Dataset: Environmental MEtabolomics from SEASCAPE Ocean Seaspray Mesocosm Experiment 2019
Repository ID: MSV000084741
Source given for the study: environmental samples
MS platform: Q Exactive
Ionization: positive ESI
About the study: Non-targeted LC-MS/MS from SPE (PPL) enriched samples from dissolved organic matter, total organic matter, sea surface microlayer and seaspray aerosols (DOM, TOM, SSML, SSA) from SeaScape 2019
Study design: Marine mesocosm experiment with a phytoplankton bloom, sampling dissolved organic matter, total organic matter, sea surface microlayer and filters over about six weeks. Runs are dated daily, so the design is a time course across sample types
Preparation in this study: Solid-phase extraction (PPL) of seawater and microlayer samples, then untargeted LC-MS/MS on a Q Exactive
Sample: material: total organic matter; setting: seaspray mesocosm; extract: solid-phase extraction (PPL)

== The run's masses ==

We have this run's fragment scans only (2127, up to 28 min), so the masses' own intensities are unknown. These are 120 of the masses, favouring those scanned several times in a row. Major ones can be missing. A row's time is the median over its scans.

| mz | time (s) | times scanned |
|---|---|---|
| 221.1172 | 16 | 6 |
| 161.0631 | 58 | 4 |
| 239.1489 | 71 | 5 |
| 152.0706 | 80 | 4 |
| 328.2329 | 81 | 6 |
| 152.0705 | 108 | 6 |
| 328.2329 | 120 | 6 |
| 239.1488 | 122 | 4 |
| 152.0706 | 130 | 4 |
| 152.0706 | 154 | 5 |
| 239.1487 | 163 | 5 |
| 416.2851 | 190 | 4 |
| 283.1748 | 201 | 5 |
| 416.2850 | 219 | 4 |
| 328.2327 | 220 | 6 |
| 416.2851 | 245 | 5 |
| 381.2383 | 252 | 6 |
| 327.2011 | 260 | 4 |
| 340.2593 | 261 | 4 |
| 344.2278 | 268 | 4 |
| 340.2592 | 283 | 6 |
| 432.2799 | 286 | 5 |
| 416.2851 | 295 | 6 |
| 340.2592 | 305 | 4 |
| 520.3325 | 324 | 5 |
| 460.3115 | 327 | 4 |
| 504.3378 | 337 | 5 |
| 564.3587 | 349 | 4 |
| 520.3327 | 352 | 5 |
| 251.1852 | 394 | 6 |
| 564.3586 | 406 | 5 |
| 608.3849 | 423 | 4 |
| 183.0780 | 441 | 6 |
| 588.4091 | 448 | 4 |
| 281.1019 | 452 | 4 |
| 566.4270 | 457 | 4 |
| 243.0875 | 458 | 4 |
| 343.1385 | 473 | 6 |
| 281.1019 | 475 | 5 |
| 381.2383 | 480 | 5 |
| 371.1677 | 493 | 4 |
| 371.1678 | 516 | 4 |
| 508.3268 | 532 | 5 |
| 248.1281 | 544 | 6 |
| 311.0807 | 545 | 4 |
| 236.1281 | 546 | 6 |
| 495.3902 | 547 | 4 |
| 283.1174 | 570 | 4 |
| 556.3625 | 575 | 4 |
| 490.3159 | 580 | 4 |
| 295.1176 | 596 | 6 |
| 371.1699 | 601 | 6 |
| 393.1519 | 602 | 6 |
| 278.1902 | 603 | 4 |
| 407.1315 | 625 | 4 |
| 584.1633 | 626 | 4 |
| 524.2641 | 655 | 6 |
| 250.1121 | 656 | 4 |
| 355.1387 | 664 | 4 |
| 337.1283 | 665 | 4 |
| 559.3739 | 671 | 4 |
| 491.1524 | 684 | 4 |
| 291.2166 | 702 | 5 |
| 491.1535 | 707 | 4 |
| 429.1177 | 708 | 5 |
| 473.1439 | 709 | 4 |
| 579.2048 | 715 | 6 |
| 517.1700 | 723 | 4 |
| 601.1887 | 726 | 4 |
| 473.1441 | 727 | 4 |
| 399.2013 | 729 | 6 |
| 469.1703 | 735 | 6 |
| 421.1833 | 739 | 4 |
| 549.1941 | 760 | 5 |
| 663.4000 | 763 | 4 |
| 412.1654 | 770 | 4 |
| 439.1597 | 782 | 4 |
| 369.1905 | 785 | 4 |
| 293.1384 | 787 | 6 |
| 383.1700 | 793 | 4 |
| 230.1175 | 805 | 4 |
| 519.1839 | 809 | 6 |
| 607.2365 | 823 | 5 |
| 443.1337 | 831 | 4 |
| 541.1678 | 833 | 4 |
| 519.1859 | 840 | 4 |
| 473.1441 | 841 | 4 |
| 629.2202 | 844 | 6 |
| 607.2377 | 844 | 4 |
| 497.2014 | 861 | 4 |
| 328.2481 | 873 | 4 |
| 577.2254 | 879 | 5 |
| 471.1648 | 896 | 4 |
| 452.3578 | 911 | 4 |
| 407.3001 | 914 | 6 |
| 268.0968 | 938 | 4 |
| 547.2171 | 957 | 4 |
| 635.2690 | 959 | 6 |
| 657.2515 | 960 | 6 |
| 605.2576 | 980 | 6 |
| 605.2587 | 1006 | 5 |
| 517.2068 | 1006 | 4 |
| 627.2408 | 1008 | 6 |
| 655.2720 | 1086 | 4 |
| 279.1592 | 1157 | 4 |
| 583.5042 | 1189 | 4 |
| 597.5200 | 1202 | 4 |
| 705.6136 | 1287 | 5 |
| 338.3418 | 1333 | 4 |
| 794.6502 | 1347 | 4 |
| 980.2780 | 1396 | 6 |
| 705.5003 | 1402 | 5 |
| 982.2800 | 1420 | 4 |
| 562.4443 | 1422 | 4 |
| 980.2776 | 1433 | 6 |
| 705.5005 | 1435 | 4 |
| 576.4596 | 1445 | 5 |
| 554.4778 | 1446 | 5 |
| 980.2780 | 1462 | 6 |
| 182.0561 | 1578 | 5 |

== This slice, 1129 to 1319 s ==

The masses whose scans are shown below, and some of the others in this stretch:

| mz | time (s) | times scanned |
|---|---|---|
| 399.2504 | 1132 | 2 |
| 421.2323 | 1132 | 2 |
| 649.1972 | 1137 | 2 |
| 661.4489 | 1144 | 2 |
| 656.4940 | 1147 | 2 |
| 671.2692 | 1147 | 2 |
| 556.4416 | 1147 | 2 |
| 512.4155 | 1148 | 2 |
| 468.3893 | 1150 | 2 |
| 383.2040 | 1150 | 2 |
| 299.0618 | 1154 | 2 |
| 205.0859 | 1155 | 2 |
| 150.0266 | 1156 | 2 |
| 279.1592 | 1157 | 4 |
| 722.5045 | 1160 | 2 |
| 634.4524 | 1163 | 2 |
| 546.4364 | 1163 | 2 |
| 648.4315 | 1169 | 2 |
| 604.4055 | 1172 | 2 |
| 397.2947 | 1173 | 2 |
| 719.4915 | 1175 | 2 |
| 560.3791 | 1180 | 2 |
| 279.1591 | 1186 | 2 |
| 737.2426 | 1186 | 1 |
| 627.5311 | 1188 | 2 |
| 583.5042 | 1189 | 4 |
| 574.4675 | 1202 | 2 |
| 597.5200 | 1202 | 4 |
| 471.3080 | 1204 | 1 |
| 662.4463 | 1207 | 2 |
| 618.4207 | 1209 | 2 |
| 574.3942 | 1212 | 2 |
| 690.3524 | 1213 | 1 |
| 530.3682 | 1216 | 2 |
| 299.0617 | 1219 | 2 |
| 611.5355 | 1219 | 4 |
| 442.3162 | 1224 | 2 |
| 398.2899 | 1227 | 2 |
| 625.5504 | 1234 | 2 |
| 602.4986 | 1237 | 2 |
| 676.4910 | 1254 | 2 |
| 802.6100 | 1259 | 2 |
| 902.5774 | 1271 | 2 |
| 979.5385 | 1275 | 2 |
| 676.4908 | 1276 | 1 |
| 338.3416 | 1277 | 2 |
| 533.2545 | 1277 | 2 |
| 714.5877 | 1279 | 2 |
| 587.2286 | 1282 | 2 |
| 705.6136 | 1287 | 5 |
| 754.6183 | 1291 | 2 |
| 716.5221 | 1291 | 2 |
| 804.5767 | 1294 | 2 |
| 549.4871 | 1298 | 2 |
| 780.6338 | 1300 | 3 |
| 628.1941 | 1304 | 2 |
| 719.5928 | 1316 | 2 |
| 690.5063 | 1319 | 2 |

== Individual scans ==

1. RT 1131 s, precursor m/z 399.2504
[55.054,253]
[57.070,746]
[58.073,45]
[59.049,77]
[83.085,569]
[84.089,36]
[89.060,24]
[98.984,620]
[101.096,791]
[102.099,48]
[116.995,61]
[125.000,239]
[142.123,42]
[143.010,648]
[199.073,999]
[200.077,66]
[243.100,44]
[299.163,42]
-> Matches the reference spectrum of Tri(butoxyethyl)phosphate. Formula C18H39O7P, ion [M+H]+, structure CCCCOCCOP(=O)(OCCOCCCC)OCCOCCCC.
Assigned peaks: 55.054 C4H7+ | 57.070 C4H9+ | 59.049 C3H7O+ | 83.085 C6H11+ | 89.060 C4H9O2+ | 98.984 H4O4P+ | 101.096 C6H13O+ | 125.000 C2H6O4P+ | 143.010 C2H8O5P+ | 199.073 C6H16O5P+ | 243.100 C8H20O6P+

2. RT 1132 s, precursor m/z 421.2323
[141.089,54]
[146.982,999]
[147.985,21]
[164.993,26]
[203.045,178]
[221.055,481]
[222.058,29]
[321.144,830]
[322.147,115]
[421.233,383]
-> Comes out with scan 1, and together they fit one molecule, C18H39O7P, as [M+H]+ there and [M+Na]+ here. The ion is then C18H39NaO7P+.
Assigned peaks: 141.089 C6H14NaO2+ | 146.982 C2H5NaO4P+ | 203.045 C6H13NaO4P+ | 221.055 C6H15NaO5P+ | 321.144 C12H27NaO6P+ | 421.233 precursor
Ranked candidates for C18H39O7P [M+Na]+: Tri(butoxyethyl)phosphate, CCCCOCCOP(=O)(OCCOCCCC)OCCOCCCC, p=17% | something else, p=83%

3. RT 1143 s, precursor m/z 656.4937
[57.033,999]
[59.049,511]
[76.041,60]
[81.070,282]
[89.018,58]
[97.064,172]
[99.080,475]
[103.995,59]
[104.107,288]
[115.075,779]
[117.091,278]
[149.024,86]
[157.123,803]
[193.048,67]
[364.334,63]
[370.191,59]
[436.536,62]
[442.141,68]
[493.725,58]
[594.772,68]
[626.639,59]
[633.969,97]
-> Ion formula C33H70NO11+; adduct and structure open. (p = 0.98). Likely class: Organooxygen compounds.
Assigned peaks: 57.033 C3H5O+ | 59.049 C3H7O+ | 81.070 C6H9+ | 97.064 C6H9O+ | 99.080 C6H11O+ | 115.075 C6H11O2+ | 117.091 C6H13O2+ | 149.024 C8H5O3+ | 157.123 C9H17O2+

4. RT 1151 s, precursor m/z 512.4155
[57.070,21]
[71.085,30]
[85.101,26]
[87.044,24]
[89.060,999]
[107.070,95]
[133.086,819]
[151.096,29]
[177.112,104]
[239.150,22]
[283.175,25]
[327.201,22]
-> Likely formula C26H54O8 ([M+NH4]+, ion C26H58NO8+). (p = 0.94).
Assigned peaks: 89.060 C4H9O2+ | 107.070 C4H11O3+ | 133.086 C6H13O3+ | 177.112 C8H17O4+
Ranked candidates for C26H54O8 [M+NH4]+: Dodecylheptaglycol, CCCCCCCCCCCCOCCOCCOCCOCCOCCOCCOCCO, p=32% | CCCCCCCCCCC(C)OCCOCCOCCOCCOCCOCCOCCO (in silico), p=4% | something else, p=64%

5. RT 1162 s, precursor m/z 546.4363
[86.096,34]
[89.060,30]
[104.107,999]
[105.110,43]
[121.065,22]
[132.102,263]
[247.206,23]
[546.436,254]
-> Ion formula C30H60NO7+; adduct and structure open. (p = 0.98). Likely class: Organonitrogen compounds.
Assigned peaks: 104.107 C5H14NO+ | 132.102 C6H14NO2+ | 546.436 precursor

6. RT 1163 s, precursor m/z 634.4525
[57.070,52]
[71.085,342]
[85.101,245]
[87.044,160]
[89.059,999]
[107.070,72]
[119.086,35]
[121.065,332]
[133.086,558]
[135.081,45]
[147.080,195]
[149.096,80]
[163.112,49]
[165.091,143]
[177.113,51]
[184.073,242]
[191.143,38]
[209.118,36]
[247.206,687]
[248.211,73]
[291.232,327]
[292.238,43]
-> Neutral formula C33H60O10 ([M+NH4]+); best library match Nonoxynol-9, SMILES CCCCCCCCCc1ccc(OCCOCCOCCOCCOCCOCCOCCOCCOCCO)cc1.
Assigned peaks: 57.070 C4H9+ from *CCCC | 71.085 C5H11+ from *CCCCC | 85.101 C6H13+ from *CCCCCC | 87.044 C4H7O2+ | 89.059 C4H9O2+ from *CCOCCO | 107.070 C4H11O3+ from *OCCOCCO | 119.086 C9H11+ | 121.065 C8H9O+ | 133.086 C6H13O3+ from *CCOCCOCCO | 135.081 C9H11O+ | 147.080 C10H11O+ | 149.096 C10H13O+ | 163.112 C11H15O+ | 165.091 C10H13O2+ | 177.113 C8H17O4+ from *CCOCCOCCOCCO | 247.206 C17H27O+ from *CCOc1ccc(CCCCCCCCC)cc1 | 291.232 C19H31O2+ from *CCOCCOc1ccc(CCCCCCCCC)cc1

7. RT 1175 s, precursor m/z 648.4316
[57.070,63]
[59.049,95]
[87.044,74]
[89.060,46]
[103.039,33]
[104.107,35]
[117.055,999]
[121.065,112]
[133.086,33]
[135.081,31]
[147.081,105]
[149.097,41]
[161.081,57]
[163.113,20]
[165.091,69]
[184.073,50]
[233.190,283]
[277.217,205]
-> Likely formula C33H58O11 ([M+NH4]+, ion C33H62NO11+). (p = 1.00).
Assigned peaks: 57.070 C4H9+ | 59.049 C3H7O+ | 87.044 C4H7O2+ | 89.060 C4H9O2+ | 117.055 C5H9O3+ | 121.065 C8H9O+ | 147.081 C10H11O+ | 149.097 C10H13O+ | 161.081 C7H13O4+ | 165.091 C10H13O2+ | 233.190 C16H25O+ | 277.217 C18H29O2+
Ranked candidates for C33H58O11 [M+NH4]+: COC(=O)COCCOCCOCCOCCOCCOCCOCCOCCOc1ccc(C(C)(C)CC(C)(C)C)cc1 (in silico), p=19% | CCCCCCCCc1ccc(OCCOCCOCCOCCOCCOCCOCCOCCOCC(=O)OC)cc1, p=4% | something else, p=77%

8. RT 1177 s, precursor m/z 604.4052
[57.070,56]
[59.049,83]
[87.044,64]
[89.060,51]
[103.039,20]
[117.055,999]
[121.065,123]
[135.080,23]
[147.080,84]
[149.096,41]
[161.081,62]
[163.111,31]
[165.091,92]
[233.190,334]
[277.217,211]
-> Likely formula C31H54O10 ([M+NH4]+, ion C31H58NO10+). (p = 1.00).
Assigned peaks: 57.070 C4H9+ | 59.049 C3H7O+ | 87.044 C4H7O2+ | 89.060 C4H9O2+ | 117.055 C5H9O3+ | 121.065 C8H9O+ | 147.080 C10H11O+ | 149.096 C10H13O+ | 161.081 C7H13O4+ | 165.091 C10H13O2+ | 233.190 C16H25O+ | 277.217 C18H29O2+
Ranked candidates for C31H54O10 [M+NH4]+: COC(=O)COCCOCCOCCOCCOCCOCCOCCOc1ccc(C(C)(C)CC(C)(C)C)cc1 (in silico), p=17% | CCCCCCCCc1ccc(OCCOCCOCCOCCOCCOCCOCCOCC(=O)OC)cc1, p=10% | something else, p=73%

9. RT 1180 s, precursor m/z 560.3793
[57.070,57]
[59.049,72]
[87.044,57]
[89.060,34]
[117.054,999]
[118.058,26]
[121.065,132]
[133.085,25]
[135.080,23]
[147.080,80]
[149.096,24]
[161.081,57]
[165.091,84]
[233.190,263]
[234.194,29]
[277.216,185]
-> Likely formula C29H50O9 ([M+NH4]+, ion C29H54NO9+). (p = 0.98).
Assigned peaks: 57.070 C4H9+ | 59.049 C3H7O+ | 87.044 C4H7O2+ | 117.054 C5H9O3+ | 121.065 C8H9O+ | 147.080 C10H11O+ | 161.081 C7H13O4+ | 165.091 C10H13O2+ | 233.190 C16H25O+ | 277.216 C18H29O2+
Ranked candidates for C29H50O9 [M+NH4]+: COC(=O)COCCOCCOCCOCCOCCOCCOc1ccc(C(C)(C)CC(C)(C)C)cc1 (in silico), p=22% | CCCCCCCCc1ccc(OCCOCCOCCOCCOCCOCCOCC(=O)OC)cc1, p=4% | something else, p=74%

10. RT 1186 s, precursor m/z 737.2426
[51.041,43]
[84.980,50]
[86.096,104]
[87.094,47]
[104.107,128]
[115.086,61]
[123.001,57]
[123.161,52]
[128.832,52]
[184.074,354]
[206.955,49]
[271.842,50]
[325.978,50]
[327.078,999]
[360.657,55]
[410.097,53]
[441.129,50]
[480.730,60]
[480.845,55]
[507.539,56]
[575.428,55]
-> Small ions: 115.086 C5H11N2O+, 104.107 C5H14NO+, 86.096 C5H12N+. Formula: undetermined. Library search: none.

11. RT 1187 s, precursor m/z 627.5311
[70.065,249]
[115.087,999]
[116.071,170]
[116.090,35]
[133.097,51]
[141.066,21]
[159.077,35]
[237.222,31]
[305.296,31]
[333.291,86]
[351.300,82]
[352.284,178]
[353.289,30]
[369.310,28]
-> Likely formula C36H70N2O6 ([M+H]+, ion C36H71N2O6+). (p = 0.92).
Assigned peaks: 70.065 C4H8N+ | 115.087 C5H11N2O+ | 116.071 C5H10NO2+ | 133.097 C5H13N2O2+ | 333.291 C21H37N2O+ | 351.300 C21H39N2O2+ | 352.284 C21H38NO3+

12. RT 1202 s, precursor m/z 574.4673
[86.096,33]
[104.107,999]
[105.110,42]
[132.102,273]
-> [M+H]+ of C32H63NO7; a weak lead is CCCCCCCCCCCCCCCCCCCCCC(=O)OCC(O)COC(OCC[N+](C)(C)C)C(=O)[O-] or something close to it. (p = 0.53).
Assigned peaks: 104.107 C5H14NO+ | 132.102 C6H14NO2+

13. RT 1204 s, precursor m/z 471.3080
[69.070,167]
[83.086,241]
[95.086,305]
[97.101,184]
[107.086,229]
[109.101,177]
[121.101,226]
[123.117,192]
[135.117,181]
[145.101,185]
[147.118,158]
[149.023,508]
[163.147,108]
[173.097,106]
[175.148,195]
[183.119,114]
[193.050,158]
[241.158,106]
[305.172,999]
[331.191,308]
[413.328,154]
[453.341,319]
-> Best ion formula, uncertain: C27H44NaO5+. The call may need more than this one scan. (p = 0.66).
Assigned peaks: 69.070 C5H9+ | 83.086 C6H11+ | 95.086 C7H11+ | 97.101 C7H13+ | 107.086 C8H11+ | 109.101 C8H13+ | 121.101 C9H13+ | 123.117 C9H15+ | 135.117 C10H15+ | 145.101 C11H13+ | 149.023 C8H5O3+ | 163.147 C12H19+ | 173.097 C12H13O+ | 175.148 C13H19+ | 193.050 C10H9O4+ | 241.158 C17H21O+ | 305.172 C16H26NaO4+
Ranked candidates for C27H44O5 [M+Na]+: 2-Deoxyecdysone, CC(C(O)CCC(C)(C)O)C1CCC2(O)C3=CC(=O)C4CC(O)CCC4(C)C3CCC12C, p=10% | something else, p=90%

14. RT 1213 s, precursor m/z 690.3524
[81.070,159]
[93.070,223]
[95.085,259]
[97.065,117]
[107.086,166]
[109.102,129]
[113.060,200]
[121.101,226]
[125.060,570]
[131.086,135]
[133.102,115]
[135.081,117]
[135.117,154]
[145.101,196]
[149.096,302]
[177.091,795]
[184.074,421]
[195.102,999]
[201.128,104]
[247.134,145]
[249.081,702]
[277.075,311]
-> Small ions: 149.096 C10H13O+, 145.101 C11H13+, 135.081 C9H11O+, 133.102 C10H13+, 125.060 C7H9O2+, 121.101 C9H13+, 113.060 C6H9O2+, 109.102 C8H13+, 97.065 C6H9O+, 95.085 C7H11+, 93.070 C7H9+, 81.070 C6H9+. Formula candidates: C33H58NO10P2+ 0.18. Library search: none.

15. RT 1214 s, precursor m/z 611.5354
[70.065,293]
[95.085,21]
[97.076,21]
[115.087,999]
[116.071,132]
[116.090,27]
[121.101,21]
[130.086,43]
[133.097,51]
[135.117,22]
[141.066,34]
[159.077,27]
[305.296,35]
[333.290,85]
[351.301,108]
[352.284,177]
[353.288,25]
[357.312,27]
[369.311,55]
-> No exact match. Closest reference: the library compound, CCCCCCCCCCCCCCC(=O)OC(CCCCCCC)CCCCCCC(=O)NC(CCCN)C(=O)O ([M+H]+ 597.5201), shifted by +14.0157 (+CH2). Formula C36H70N2O5, [M+H]+. Treat the relationship as a lead only.
Assigned peaks: 70.065 C4H8N+ | 115.087 C5H11N2O+ | 116.071 C5H10NO2+ | 130.086 C6H12NO2+ | 133.097 C5H13N2O2+ | 141.066 C6H9N2O2+ | 159.077 C6H11N2O3+ | 333.290 C21H37N2O+ | 351.301 C21H39N2O2+ | 352.284 C21H38NO3+ | 369.311 C21H41N2O3+

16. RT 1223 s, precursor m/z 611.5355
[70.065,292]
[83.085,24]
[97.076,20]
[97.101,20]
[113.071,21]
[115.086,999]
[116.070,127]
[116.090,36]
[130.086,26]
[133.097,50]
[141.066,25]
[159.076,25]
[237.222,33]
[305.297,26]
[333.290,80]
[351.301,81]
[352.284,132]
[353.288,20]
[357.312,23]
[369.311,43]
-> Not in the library, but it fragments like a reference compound (CCCCCCCCCCCCCCC(=O)OC(CCCCCCC)CCCCCCC(=O)NC(CCCN)C(=O)O) offset by +14.0157 = +CH2. Ion C36H71N2O5+, neutral C36H70N2O5. Treat the relationship as a lead only.
Assigned peaks: 70.065 C4H8N+ | 115.086 C5H11N2O+ | 116.070 C5H10NO2+ | 130.086 C6H12NO2+ | 133.097 C5H13N2O2+ | 141.066 C6H9N2O2+ | 159.076 C6H11N2O3+ | 237.222 C16H29O+ | 333.290 C21H37N2O+ | 351.301 C21H39N2O2+ | 352.284 C21H38NO3+ | 357.312 C20H41N2O3+ | 369.311 C21H41N2O3+

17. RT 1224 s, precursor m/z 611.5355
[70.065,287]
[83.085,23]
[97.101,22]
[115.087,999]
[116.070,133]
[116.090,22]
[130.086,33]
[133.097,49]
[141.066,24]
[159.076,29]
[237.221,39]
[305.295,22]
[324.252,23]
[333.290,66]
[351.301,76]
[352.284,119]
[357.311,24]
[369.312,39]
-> Likely formula C36H70N2O5 ([M+H]+, ion C36H71N2O5+). (p = 0.97).
Assigned peaks: 70.065 C4H8N+ | 115.087 C5H11N2O+ | 116.070 C5H10NO2+ | 133.097 C5H13N2O2+ | 333.290 C21H37N2O+ | 351.301 C21H39N2O2+ | 352.284 C21H38NO3+
Ranked candidates for C36H70N2O5 [M+H]+: CCCCCCCCCCCCCCCC(=O)OC(CCCCCCC)CCCCCCC(=O)NC(CCCN)C(=O)O, p=9% | CCCCCCCCCCCCCCCC(=O)OC(CCCCCCCCCCCC)CC(=O)NC(CCCN)C(=O)O (in silico), p=6% | something else, p=85%

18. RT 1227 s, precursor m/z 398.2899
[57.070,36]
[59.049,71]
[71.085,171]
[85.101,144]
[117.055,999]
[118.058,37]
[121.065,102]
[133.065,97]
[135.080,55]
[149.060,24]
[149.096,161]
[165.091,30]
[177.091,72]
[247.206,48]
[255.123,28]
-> Ion formula C22H40NO5+; adduct and structure open. (p = 1.00).
Assigned peaks: 59.049 C3H7O+ | 71.085 C5H11+ | 85.101 C6H13+ | 117.055 C5H9O3+ | 121.065 C8H9O+ | 133.065 C9H9O+ | 135.080 C9H11O+ | 149.096 C10H13O+ | 177.091 C11H13O2+ | 247.206 C17H27O+

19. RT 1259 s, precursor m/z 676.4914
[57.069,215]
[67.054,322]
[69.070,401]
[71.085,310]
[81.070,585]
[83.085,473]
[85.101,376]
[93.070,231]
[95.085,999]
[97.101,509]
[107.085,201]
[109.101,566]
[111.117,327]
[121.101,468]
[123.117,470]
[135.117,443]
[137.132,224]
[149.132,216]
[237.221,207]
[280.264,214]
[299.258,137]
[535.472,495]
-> Ion formula C36H71NO8P+; adduct and structure open. (p = 1.00).
Assigned peaks: 57.069 C4H9+ | 67.054 C5H7+ | 69.070 C5H9+ | 71.085 C5H11+ | 81.070 C6H9+ | 83.085 C6H11+ | 85.101 C6H13+ | 93.070 C7H9+ | 95.085 C7H11+ | 97.101 C7H13+ | 107.085 C8H11+ | 109.101 C8H13+ | 111.117 C8H15+ | 121.101 C9H13+ | 123.117 C9H15+ | 135.117 C10H15+ | 137.132 C10H17+ | 149.132 C11H17+ | 237.221 C16H29O+ | 280.264 C18H34NO+ | 299.258 C18H35O3+ | 535.472 C34H63O4+

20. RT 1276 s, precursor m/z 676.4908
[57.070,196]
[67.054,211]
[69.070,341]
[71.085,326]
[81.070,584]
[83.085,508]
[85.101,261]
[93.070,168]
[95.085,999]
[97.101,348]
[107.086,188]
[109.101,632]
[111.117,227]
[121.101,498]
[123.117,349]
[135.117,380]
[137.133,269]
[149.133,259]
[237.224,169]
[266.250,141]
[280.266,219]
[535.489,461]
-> Likely formula C36H70NO8P ([M+H]+, ion C36H71NO8P+). (p = 0.92).
Assigned peaks: 57.070 C4H9+ | 67.054 C5H7+ | 69.070 C5H9+ | 71.085 C5H11+ | 81.070 C6H9+ | 83.085 C6H11+ | 85.101 C6H13+ | 93.070 C7H9+ | 95.085 C7H11+ | 97.101 C7H13+ | 107.086 C8H11+ | 109.101 C8H13+ | 111.117 C8H15+ | 121.101 C9H13+ | 123.117 C9H15+ | 135.117 C10H15+ | 137.133 C10H17+ | 149.133 C11H17+

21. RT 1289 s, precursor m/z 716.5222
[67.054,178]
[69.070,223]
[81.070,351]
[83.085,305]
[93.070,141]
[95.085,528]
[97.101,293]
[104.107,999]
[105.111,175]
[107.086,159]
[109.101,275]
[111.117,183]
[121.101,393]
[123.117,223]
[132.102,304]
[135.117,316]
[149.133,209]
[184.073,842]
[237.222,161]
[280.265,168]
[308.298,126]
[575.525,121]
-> Ion formula C39H75NO8P+; adduct and structure open. (p = 0.99).
Assigned peaks: 67.054 C5H7+ | 69.070 C5H9+ | 81.070 C6H9+ | 83.085 C6H11+ | 93.070 C7H9+ | 95.085 C7H11+ | 97.101 C7H13+ | 104.107 C5H14NO+ | 107.086 C8H11+ | 109.101 C8H13+ | 111.117 C8H15+ | 121.101 C9H13+ | 123.117 C9H15+ | 132.102 C6H14NO2+ | 135.117 C10H15+ | 149.133 C11H17+ | 184.073 C5H15NO4P+ | 237.222 C16H29O+

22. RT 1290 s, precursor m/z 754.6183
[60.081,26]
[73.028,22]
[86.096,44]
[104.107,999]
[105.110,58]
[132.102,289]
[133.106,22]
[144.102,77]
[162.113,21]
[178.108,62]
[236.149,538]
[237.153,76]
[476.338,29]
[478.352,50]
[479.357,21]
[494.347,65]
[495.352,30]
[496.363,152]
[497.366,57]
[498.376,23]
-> Best ion formula, uncertain: C44H84NO8+.
Assigned peaks: 86.096 C5H12N+ | 104.107 C5H14NO+ | 132.102 C6H14NO2+ | 144.102 C7H14NO2+ | 178.108 C7H16NO4+ | 236.149 C10H22NO5+ | 496.363 C28H50NO6+

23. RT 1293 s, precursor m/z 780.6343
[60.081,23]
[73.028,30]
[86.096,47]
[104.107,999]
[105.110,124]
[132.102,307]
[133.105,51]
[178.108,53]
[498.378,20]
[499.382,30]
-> Likely formula C46H86NO8 ([M]+, ion C46H86NO8+). (p = 0.89).
Assigned peaks: 86.096 C5H12N+ | 104.107 C5H14NO+ | 132.102 C6H14NO2+ | 178.108 C7H16NO4+

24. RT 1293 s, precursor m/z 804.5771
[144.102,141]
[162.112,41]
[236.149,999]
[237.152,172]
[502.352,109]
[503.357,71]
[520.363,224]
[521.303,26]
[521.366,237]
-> DGTS 40:10, C50H77NO7, [M+H]+; DGTS or DGTA betaine lipid by its class-specific fragments.
Assigned peaks: 144.102 C7H14NO2+ | 162.112 C7H16NO3+ | 236.149 C10H22NO5+ | 502.352 C30H48NO5+ | 520.363 C30H50NO6+

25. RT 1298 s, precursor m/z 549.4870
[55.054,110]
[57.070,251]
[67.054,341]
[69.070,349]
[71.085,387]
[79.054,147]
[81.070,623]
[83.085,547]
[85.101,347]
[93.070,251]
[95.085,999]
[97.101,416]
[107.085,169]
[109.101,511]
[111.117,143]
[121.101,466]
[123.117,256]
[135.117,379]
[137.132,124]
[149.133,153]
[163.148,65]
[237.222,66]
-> Likely formula C35H66O5 ([M+H-H2O]+, ion C35H65O4+). (p = 0.90). Likely class: Glycerolipids.
Assigned peaks: 55.054 C4H7+ | 57.070 C4H9+ | 67.054 C5H7+ | 69.070 C5H9+ | 71.085 C5H11+ | 79.054 C6H7+ | 81.070 C6H9+ | 83.085 C6H11+ | 85.101 C6H13+ | 93.070 C7H9+ | 95.085 C7H11+ | 97.101 C7H13+ | 107.085 C8H11+ | 109.101 C8H13+ | 111.117 C8H15+ | 121.101 C9H13+ | 123.117 C9H15+ | 135.117 C10H15+ | 137.132 C10H17+ | 149.133 C11H17+ | 163.148 C12H19+ | 237.222 C16H29O+

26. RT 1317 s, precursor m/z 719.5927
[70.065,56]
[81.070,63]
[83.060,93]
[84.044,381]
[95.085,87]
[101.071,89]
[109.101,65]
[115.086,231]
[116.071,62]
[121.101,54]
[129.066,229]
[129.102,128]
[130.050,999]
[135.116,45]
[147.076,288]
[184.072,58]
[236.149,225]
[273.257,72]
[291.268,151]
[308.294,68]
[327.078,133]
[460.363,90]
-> Small ions: 147.076 C5H11N2O3+, 130.050 C5H8NO3+, 129.102 C6H13N2O+, 129.066 C5H9N2O2+, 121.101 C9H13+, 116.071 C5H10NO2+, 115.086 C5H11N2O+, 109.101 C8H13+, 101.071 C4H9N2O+, 95.085 C7H11+, 84.044 C4H6NO+, 83.060 C4H7N2+, 81.070 C6H9+. Formula: undetermined. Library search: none.

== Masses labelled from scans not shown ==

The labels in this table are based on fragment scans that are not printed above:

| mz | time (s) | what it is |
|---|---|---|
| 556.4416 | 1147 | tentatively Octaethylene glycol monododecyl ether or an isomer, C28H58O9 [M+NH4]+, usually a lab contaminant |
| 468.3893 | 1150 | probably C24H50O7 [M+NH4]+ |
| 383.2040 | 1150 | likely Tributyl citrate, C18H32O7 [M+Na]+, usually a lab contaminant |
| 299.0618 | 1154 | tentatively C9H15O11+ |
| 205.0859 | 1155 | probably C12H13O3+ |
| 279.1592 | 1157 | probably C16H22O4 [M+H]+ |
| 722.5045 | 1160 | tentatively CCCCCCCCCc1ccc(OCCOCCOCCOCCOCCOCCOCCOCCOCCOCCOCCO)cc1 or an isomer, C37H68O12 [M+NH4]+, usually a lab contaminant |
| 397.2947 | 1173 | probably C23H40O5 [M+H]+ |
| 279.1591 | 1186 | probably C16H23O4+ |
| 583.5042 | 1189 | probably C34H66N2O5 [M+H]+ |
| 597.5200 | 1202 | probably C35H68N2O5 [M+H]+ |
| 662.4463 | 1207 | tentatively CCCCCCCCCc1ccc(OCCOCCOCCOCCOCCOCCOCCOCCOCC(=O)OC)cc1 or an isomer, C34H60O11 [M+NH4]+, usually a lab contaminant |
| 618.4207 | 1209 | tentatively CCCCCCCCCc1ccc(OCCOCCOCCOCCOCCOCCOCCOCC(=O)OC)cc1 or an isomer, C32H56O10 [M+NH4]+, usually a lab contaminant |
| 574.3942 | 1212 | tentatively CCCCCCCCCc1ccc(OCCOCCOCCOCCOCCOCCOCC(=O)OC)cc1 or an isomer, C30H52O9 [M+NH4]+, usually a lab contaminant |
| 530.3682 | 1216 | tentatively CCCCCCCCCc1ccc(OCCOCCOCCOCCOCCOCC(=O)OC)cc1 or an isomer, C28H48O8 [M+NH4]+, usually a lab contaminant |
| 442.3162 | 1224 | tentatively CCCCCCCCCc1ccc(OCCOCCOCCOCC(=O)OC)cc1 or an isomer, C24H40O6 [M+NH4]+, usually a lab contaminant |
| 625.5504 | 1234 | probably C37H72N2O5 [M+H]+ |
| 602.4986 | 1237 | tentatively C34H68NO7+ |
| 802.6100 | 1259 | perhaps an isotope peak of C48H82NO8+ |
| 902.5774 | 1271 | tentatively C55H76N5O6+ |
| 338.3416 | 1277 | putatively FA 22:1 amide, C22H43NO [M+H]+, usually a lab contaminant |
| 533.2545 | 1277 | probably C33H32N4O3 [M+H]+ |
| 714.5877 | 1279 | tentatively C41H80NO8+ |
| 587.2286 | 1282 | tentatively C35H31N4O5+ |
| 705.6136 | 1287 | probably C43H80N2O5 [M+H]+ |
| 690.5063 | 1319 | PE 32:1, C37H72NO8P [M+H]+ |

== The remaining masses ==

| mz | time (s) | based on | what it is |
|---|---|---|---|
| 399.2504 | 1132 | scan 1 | putatively Tri(butoxyethyl)phosphate, C18H39O7P [M+H]+, usually a lab contaminant |
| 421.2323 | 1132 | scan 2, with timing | probably [M+Na]+ of the molecule that gives 399.2504 (putatively Tri(butoxyethyl)phosphate), usually a lab contaminant |
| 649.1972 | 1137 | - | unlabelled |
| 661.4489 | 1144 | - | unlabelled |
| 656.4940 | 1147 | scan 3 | C33H70NO11+ |
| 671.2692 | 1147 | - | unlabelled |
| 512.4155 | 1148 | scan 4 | probably C26H54O8 [M+NH4]+ |
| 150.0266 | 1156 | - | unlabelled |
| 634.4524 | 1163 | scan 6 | putatively Nonoxynol-9, C33H60O10 [M+NH4]+, usually a lab contaminant |
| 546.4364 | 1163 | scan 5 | C30H60NO7+ |
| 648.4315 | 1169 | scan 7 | probably C33H58O11 [M+NH4]+, in a PEG-type series, so probably a contaminant |
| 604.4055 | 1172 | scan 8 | probably C31H54O10 [M+NH4]+, in a PEG-type series, so probably a contaminant |
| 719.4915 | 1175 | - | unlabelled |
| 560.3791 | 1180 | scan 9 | probably C29H50O9 [M+NH4]+, in a PEG-type series, so probably a contaminant |
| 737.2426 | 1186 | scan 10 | unlabelled |
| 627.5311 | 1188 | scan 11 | probably C36H70N2O6 [M+H]+ |
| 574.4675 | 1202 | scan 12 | tentatively CCCCCCCCCCCCCCCCCCCCCC(=O)OCC(O)COC(OCC[N+](C)(C)C)C(=O)[O-] or an isomer, C32H63NO7 [M+H]+ |
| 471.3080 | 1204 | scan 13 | tentatively C27H44NaO5+ |
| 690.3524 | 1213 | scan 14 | unlabelled |
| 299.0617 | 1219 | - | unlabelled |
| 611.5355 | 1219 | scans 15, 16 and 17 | probably C36H70N2O5 [M+H]+ |
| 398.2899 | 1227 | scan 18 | C22H40NO5+, in a PEG-type series, so probably a contaminant |
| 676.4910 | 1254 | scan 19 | C36H71NO8P+ |
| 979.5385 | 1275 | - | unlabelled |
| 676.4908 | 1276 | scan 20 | probably C36H70NO8P [M+H]+ |
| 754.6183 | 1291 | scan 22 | tentatively C44H84NO8+ |
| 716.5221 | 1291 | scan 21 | C39H75NO8P+ |
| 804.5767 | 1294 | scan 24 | DGTS 40:10, C50H77NO7 [M+H]+ |
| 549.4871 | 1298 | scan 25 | probably C35H66O5 [M+H-H2O]+ |
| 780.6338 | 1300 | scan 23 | probably C46H86NO8 [M]+ |
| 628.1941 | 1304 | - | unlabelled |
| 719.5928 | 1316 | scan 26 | unlabelled |

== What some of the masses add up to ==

- At 1132 s, 2 masses probably come from one molecule, putatively Tri(butoxyethyl)phosphate (C18H39O7P), usually a lab contaminant: 399.2504 [M+H]+ and 421.2323 [M+Na]+.